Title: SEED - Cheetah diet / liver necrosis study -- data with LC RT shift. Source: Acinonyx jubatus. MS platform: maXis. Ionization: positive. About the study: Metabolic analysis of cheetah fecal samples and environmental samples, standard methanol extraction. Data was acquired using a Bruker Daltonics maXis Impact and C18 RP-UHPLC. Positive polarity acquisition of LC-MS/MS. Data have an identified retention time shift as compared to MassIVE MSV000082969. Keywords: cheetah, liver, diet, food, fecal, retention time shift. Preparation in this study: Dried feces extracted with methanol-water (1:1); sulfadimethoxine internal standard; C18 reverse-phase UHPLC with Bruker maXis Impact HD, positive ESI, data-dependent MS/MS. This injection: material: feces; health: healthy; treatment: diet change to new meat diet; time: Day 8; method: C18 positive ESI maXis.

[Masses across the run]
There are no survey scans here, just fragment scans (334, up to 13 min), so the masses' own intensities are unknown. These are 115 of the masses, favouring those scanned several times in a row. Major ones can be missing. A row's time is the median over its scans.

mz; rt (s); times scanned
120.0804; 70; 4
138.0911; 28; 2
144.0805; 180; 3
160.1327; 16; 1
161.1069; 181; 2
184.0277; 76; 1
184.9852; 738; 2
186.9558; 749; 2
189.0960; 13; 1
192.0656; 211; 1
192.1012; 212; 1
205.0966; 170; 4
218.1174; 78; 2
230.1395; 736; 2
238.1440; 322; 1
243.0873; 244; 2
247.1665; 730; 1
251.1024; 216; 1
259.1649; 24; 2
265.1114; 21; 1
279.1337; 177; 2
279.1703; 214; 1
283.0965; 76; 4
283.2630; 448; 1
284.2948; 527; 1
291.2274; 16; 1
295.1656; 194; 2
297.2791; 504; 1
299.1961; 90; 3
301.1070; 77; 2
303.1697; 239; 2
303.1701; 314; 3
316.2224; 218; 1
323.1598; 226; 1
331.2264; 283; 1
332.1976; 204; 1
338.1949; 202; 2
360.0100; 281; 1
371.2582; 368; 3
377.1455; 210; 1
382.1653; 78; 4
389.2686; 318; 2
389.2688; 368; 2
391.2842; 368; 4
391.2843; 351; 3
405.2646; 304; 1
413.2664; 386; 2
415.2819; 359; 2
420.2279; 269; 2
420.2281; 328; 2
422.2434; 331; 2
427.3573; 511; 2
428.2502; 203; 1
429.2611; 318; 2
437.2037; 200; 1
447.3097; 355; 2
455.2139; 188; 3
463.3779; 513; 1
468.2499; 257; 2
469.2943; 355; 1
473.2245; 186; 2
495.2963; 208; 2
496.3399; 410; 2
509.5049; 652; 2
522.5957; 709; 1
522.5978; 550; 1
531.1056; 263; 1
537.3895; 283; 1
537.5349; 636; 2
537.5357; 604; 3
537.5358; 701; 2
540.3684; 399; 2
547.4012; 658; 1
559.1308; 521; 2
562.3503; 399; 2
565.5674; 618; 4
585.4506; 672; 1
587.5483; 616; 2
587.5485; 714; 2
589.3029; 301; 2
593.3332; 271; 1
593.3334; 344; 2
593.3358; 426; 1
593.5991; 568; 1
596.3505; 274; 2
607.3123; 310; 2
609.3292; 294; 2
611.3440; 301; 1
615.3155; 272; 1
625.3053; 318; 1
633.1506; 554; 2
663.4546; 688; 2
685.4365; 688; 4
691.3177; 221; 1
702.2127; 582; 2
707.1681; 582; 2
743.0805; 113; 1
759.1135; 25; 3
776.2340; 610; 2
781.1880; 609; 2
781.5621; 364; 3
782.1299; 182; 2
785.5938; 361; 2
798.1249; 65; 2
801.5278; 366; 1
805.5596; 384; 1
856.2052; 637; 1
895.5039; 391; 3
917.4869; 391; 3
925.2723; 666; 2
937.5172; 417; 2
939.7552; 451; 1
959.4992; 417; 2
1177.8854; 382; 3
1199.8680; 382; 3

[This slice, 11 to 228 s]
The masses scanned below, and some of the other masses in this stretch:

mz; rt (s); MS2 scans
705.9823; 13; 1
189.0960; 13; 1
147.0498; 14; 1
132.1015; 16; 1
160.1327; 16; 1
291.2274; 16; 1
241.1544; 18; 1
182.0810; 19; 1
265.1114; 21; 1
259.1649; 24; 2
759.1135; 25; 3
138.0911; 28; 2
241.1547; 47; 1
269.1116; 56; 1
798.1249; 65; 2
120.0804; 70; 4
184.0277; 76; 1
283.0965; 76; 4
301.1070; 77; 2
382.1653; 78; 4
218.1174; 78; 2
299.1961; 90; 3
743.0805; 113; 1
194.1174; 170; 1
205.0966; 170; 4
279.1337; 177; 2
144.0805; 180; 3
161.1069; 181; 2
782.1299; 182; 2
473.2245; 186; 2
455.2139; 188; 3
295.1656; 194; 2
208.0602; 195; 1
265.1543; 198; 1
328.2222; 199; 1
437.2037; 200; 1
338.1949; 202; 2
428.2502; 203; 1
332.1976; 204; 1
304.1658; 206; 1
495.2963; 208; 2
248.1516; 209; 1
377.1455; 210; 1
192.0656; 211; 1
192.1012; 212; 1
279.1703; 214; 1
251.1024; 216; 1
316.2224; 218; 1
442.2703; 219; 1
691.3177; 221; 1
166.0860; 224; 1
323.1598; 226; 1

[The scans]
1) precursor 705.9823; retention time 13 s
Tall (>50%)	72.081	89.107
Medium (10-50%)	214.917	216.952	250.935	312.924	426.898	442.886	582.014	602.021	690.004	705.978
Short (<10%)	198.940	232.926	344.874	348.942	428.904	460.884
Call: By mass alone: 89.107 C4H13N2+, 72.081 C4H10N+. No formula scored well. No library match.

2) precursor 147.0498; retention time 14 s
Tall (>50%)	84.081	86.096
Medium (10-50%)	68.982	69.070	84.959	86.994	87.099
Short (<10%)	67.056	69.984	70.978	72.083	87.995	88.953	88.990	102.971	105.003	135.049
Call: No formula scored well. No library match.

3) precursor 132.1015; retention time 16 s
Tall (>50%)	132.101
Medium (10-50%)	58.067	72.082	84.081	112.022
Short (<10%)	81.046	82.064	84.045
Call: Ion formula C6H14NO2+; adduct and structure open. A better scan would help confirm this.

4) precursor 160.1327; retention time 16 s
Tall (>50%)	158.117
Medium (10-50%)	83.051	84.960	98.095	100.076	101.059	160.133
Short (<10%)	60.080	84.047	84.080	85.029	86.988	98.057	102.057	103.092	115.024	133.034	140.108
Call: Ion formula C8H18NO2+; adduct and structure open. A better scan would help confirm this.

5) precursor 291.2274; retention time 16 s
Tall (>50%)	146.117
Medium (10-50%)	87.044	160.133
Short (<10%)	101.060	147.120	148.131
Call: Tentative composition C14H31N2O4+. Estimated probability 0.69.
Peak assignments: 87.044 C4H7O2+ | 146.117 C7H16NO2+ | 160.133 C8H18NO2+

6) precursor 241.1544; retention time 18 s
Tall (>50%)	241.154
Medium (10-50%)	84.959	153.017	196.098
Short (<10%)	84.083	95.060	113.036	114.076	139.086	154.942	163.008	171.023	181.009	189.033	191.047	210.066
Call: Tentative composition C12H21N2O3+. A better scan would help confirm this.

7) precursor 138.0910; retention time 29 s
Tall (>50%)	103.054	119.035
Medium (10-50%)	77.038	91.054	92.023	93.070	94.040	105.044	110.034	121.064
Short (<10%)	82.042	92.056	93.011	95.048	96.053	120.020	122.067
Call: Ion formula C8H12NO+; adduct and structure open.

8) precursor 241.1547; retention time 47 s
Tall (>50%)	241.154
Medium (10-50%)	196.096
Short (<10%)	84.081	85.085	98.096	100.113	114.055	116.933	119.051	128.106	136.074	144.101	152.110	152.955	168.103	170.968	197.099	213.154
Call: Likely formula C12H20N2O3 ([M+H]+, ion C12H21N2O3+). A better scan would help confirm this. Estimated probability 0.83.
Peak assignments: 84.081 C5H10N+ | 98.096 C6H12N+ | 114.055 C5H8NO2+ | 128.106 C7H14NO+ | 136.074 C8H10NO+ | 196.096 C10H14NO3+ (C2H7N lost) | 241.154 C12H21N2O3+ precursor

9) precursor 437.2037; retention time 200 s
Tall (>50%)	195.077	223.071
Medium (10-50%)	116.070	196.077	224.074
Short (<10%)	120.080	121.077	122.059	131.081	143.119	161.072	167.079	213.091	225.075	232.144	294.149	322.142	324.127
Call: Tentative composition C20H29N4O7+. Estimated probability 0.58.
Peak assignments: 116.070 C5H10NO2+ | 120.080 C8H10N+ | 195.077 C9H11N2O3+ | 213.091 C14H13O2+ | 223.071 C10H11N2O4+ | 232.144 C13H18N3O+ | 294.149 C19H20NO2+

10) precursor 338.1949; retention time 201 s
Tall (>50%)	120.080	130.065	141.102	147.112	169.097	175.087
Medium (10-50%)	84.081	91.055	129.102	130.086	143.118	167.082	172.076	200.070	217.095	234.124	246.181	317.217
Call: By mass alone: 147.112 C6H15N2O2+, 143.118 C7H15N2O+, 141.102 C7H13N2O+, 130.086 C6H12NO2+, 130.065 C9H8N+, 129.102 C6H13N2O+, 120.080 C8H10N+, 91.055 C7H7+, 84.081 C5H10N+. No formula scored well. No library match.

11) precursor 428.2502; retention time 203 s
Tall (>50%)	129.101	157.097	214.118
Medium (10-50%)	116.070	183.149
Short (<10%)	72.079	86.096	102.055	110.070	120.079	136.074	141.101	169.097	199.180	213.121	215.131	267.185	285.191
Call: [M+H]+ of C19H33N5O6; a weak lead is CC(C)C(NC(=O)CN)C(=O)NCC(=O)NC(C(=O)N1CCCC1C(=O)O)C(C)C or something close to it. Estimated probability 0.59. Likely class: Polypeptides.
Peak assignments: 86.096 C5H12N+ | 102.055 C4H8NO2+ | 116.070 C5H10NO2+ | 129.101 C6H13N2O+ | 141.101 C7H13N2O+ | 157.097 C7H13N2O2+ | 169.097 C8H13N2O2+ | 183.149 C10H19N2O+ | 199.180 C11H23N2O+ | 214.118 C9H16N3O3+ | 267.185 C18H23N2+ | 285.191 C13H25N4O3+

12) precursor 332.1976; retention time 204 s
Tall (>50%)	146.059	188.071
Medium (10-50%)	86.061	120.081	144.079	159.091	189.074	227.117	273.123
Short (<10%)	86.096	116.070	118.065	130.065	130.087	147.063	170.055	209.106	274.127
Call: Mass differences fit C3H9N to 273.123. By mass alone: 159.091 C10H11N2+, 130.065 C9H8N+, 120.081 C8H10N+, 118.065 C8H8N+, 116.070 C5H10NO2+, 86.096 C5H12N+. Ranked ion formulas (unconfirmed): C18H26N3O3+ 0.10. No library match.

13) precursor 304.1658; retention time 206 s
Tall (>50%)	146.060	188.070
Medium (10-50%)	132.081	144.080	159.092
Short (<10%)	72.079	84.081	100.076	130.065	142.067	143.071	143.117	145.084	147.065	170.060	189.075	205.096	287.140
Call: [M+H]+ of C16H21N3O3; a weak lead is Val-trp, CC(C)C(N)C(=O)NC(Cc1c[nH]c2ccccc12)C(=O)O or something close to it. Estimated probability 0.62.
Peak assignments: 100.076 C5H10NO+ | 130.065 C9H8N+ | 132.081 C9H10N+ | 144.080 C10H10N+ | 146.060 C9H8NO+ | 159.092 C10H11N2+ | 170.060 C11H8NO+ | 188.070 C11H10NO2+ | 205.096 C11H13N2O2+ (C5H9NO lost)

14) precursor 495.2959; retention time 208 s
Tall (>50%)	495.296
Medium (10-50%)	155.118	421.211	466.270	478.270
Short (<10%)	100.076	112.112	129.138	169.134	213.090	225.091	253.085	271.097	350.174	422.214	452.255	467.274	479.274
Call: Likely formula C28H38N4O4 ([M+H]+, ion C28H39N4O4+). Estimated probability 0.77.
Possible structures for C28H38N4O4 [M+H]+ (probability): O=C1CC2NCCCNCCCCN(CCCN1)C(=O)CCc1ccc(O)c(c1)Oc1ccc2cc1 (in silico): 17% | not listed: 83%
Peak assignments: 100.076 C5H10NO+ | 112.112 C7H14N+ | 129.138 C7H17N2+ | 155.118 C8H15N2O+ | 169.134 C9H17N2O+ | 213.090 C14H13O2+ | 225.091 C15H13O2+ | 253.085 C16H13O3+ | 350.174 C22H24NO3+ | 421.211 C25H29N2O4+ (C3H10N2 lost) | 452.255 C26H34N3O4+ (C2H5N lost) | 466.270 C27H36N3O4+ (CH3N lost) | 478.270 C28H36N3O4+ (NH3 lost) | 495.296 C28H39N4O4+ precursor

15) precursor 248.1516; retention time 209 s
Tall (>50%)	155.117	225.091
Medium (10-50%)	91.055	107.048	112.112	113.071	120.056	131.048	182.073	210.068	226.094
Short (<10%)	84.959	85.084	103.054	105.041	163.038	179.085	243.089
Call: By mass alone: 113.071 C5H9N2O+, 112.112 C7H14N+. No formula scored well. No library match.

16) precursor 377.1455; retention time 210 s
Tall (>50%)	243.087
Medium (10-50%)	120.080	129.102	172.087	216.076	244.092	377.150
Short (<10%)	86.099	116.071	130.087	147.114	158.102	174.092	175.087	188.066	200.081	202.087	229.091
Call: Likely Riboflavin, Cc1cc2nc3c(=O)[nH]c(=O)nc-3n(CC(O)C(O)C(O)CO)c2cc1C (C17H20N4O6, [M+H]+). Estimated probability 0.87.
Possible structures for C17H20N4O6 [M+H]+ (probability): Riboflavin, Cc1cc2nc3c(=O)[nH]c(=O)nc-3n(CC(O)C(O)C(O)CO)c2cc1C: 87% | not listed: 13%
Peak assignments: 116.071 C5H10NO2+ | 120.080 C8H10N+ | 129.102 C6H13N2O+ | 130.087 C6H12NO2+ | 172.087 C10H10N3+ | 175.087 C10H11N2O+ | 188.066 C6H10N3O4+ | 200.081 C11H10N3O+ | 216.076 C11H10N3O2+ | 243.087 C12H11N4O2+ (*n1c2nc(=O)[nH]c(=O)c-2nc2cc(C)c(C)cc21)

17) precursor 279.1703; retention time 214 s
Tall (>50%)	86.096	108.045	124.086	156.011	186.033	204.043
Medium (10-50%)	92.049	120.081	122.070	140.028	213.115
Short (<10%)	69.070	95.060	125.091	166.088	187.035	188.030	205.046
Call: Tentative composition C15H23N2O3+. Much of the strong signal is not assigned to this ion.

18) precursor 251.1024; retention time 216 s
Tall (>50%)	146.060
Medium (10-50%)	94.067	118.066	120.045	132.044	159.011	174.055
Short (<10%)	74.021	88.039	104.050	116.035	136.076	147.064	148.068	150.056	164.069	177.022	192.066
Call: Likely 2-acetamido-4-(2-aminophenyl)-4-oxobutanoic acid, CC(=O)NC(CC(=O)c1ccccc1N)C(=O)O (C12H14N2O4, [M+H]+). Estimated probability 0.83. Likely class: Organooxygen compounds.
Possible structures for C12H14N2O4 [M+H]+ (probability): 2-acetamido-4-(2-aminophenyl)-4-oxobutanoic acid, CC(=O)NC(CC(=O)c1ccccc1N)C(=O)O: 83% | not listed: 17%
Peak assignments: 88.039 C3H6NO2+ | 104.050 C7H6N+ | 118.066 C8H8N+ | 120.045 C7H6NO+ (*C(=O)c1ccccc1N) | 132.044 C8H6NO+ | 136.076 C8H10NO+ (*CC(=O)c1ccccc1N) | 146.060 C9H8NO+ | 174.055 C10H8NO2+ (C2H7NO2 lost) | 192.066 C10H10NO3+ (*C(CC(=O)c1ccccc1N)C(=O)O)

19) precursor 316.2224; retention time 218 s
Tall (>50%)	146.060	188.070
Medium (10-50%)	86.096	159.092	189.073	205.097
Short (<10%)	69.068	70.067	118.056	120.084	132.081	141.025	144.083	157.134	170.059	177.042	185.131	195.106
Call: Ion formula C15H30N3O4+; adduct and structure open. A better scan would help confirm this.

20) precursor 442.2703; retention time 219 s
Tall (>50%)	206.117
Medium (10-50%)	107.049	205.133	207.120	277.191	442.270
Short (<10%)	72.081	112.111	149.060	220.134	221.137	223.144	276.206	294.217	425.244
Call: Likely formula C25H35N3O4 ([M+H]+, ion C25H36N3O4+). Estimated probability 0.87. Likely class: Phenols.
Possible structures for C25H35N3O4 [M+H]+ (probability): NCCCCN(CCCNC(=O)CCc1ccc(O)cc1)C(=O)CCc1ccc(O)cc1 (in silico): 11% | O=C(CCc1ccc(O)cc1)NCCCCNCCCNC(=O)CCc1ccc(O)cc1 (in silico): 5% | not listed: 84%
Peak assignments: 72.081 C4H10N+ | 107.049 C7H7O+ | 149.060 C9H9O2+ | 205.133 C12H17N2O+ | 206.117 C12H16NO2+ | 276.206 C16H26N3O+ | 277.191 C16H25N2O2+ | 294.217 C16H28N3O2+ | 425.244 C25H33N2O4+ (NH3 lost) | 442.270 C25H36N3O4+ precursor

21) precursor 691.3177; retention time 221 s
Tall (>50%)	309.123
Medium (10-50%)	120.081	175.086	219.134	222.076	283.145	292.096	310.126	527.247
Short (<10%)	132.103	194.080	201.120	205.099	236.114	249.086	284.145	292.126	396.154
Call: Tentative composition C33H47N4O12+. Estimated probability 0.71.
Peak assignments: 120.081 C8H10N+ | 175.086 C10H11N2O+ | 219.134 C9H19N2O4+ | 222.076 C11H12NO4+ | 249.086 C12H13N2O4+ | 283.145 C17H19N2O2+ | 284.145 C9H22N3O7+ | 292.096 C18H14NO3+ | 309.123 C18H17N2O3+ | 396.154 C21H22N3O5+

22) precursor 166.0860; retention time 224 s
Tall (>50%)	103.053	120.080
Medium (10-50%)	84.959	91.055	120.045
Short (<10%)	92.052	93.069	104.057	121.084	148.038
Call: [M+H]+ of C9H11NO2; probably Phenylalanine, NC(Cc1ccccc1)C(=O)O or a near isomer. Estimated probability 0.72. Likely class: Carboxylic acids and derivatives.
Possible structures for C9H11NO2 [M+H]+ (probability): Phenylalanine, NC(Cc1ccccc1)C(=O)O: 46% | not listed: 54%
Peak assignments: 91.055 C7H7+ (C2H5NO2 lost) | 93.069 C7H9+ (C2H3NO2 lost) | 103.053 C8H7+ (CH5NO2 lost) | 120.045 C7H6NO+ (C2H6O lost) | 120.080 C8H10N+ (CH2O2 lost)

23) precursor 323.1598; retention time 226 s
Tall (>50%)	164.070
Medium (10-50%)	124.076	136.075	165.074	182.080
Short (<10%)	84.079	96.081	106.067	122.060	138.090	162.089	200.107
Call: Tentative composition C16H23N2O5+. Estimated probability 0.51.
Peak assignments: 96.081 C6H10N+ | 124.076 C7H10NO+ | 136.075 C8H10NO+ | 164.070 C9H10NO2+ | 182.080 C9H12NO3+

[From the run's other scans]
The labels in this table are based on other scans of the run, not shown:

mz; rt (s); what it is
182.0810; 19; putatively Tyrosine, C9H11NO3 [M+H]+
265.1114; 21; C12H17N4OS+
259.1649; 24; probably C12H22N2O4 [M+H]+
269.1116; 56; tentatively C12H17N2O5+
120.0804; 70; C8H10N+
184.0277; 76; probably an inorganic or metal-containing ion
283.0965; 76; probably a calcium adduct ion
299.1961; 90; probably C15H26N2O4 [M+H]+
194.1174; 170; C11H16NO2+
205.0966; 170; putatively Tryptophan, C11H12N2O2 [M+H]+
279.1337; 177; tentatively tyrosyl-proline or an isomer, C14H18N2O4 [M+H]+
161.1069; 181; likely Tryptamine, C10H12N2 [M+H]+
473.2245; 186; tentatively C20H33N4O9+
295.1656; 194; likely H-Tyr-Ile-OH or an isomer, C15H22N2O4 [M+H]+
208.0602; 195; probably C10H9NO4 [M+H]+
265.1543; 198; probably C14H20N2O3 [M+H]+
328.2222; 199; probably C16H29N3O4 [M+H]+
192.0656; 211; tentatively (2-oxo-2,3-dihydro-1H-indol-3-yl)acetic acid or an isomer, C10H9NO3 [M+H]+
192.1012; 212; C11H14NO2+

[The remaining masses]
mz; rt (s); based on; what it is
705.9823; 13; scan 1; unknown
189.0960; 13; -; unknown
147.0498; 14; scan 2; unknown
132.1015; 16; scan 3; probably C6H14NO2+
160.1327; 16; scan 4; probably C8H18NO2+
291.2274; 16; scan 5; tentatively C14H31N2O4+
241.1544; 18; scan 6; tentatively C12H21N2O3+
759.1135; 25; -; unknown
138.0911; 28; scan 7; probably C8H12NO+
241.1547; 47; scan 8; probably C12H20N2O3 [M+H]+
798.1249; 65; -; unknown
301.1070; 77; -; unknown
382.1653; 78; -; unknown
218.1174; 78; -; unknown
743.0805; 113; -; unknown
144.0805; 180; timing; probably [M+H-NH3]+ of the molecule that gives 161.1069 (likely Tryptamine)
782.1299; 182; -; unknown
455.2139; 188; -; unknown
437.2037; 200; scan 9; tentatively C20H29N4O7+
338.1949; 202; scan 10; unknown
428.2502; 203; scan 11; tentatively CC(C)C(NC(=O)CN)C(=O)NCC(=O)NC(C(=O)N1CCCC1C(=O)O)C(C)C or an isomer, C19H33N5O6 [M+H]+
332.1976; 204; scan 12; unknown
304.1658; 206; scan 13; tentatively Val-trp or an isomer, C16H21N3O3 [M+H]+
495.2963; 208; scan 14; probably C28H38N4O4 [M+H]+
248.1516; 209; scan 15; unknown
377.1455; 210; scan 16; likely Riboflavin, C17H20N4O6 [M+H]+
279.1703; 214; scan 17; tentatively C15H23N2O3+ (the spectrum may be mixed)
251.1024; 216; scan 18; likely 2-acetamido-4-(2-aminophenyl)-4-oxobutanoic acid, C12H14N2O4 [M+H]+
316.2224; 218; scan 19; probably C15H30N3O4+
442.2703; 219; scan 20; probably C25H35N3O4 [M+H]+
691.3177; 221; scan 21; tentatively C33H47N4O12+
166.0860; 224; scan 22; likely Phenylalanine or an isomer, C9H11NO2 [M+H]+
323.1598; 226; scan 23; tentatively C16H23N2O5+

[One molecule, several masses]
- At 181 s, 2 masses probably come from one molecule, likely Tryptamine (C10H12N2): 161.1069 [M+H]+ and 144.0805 [M+H-NH3]+.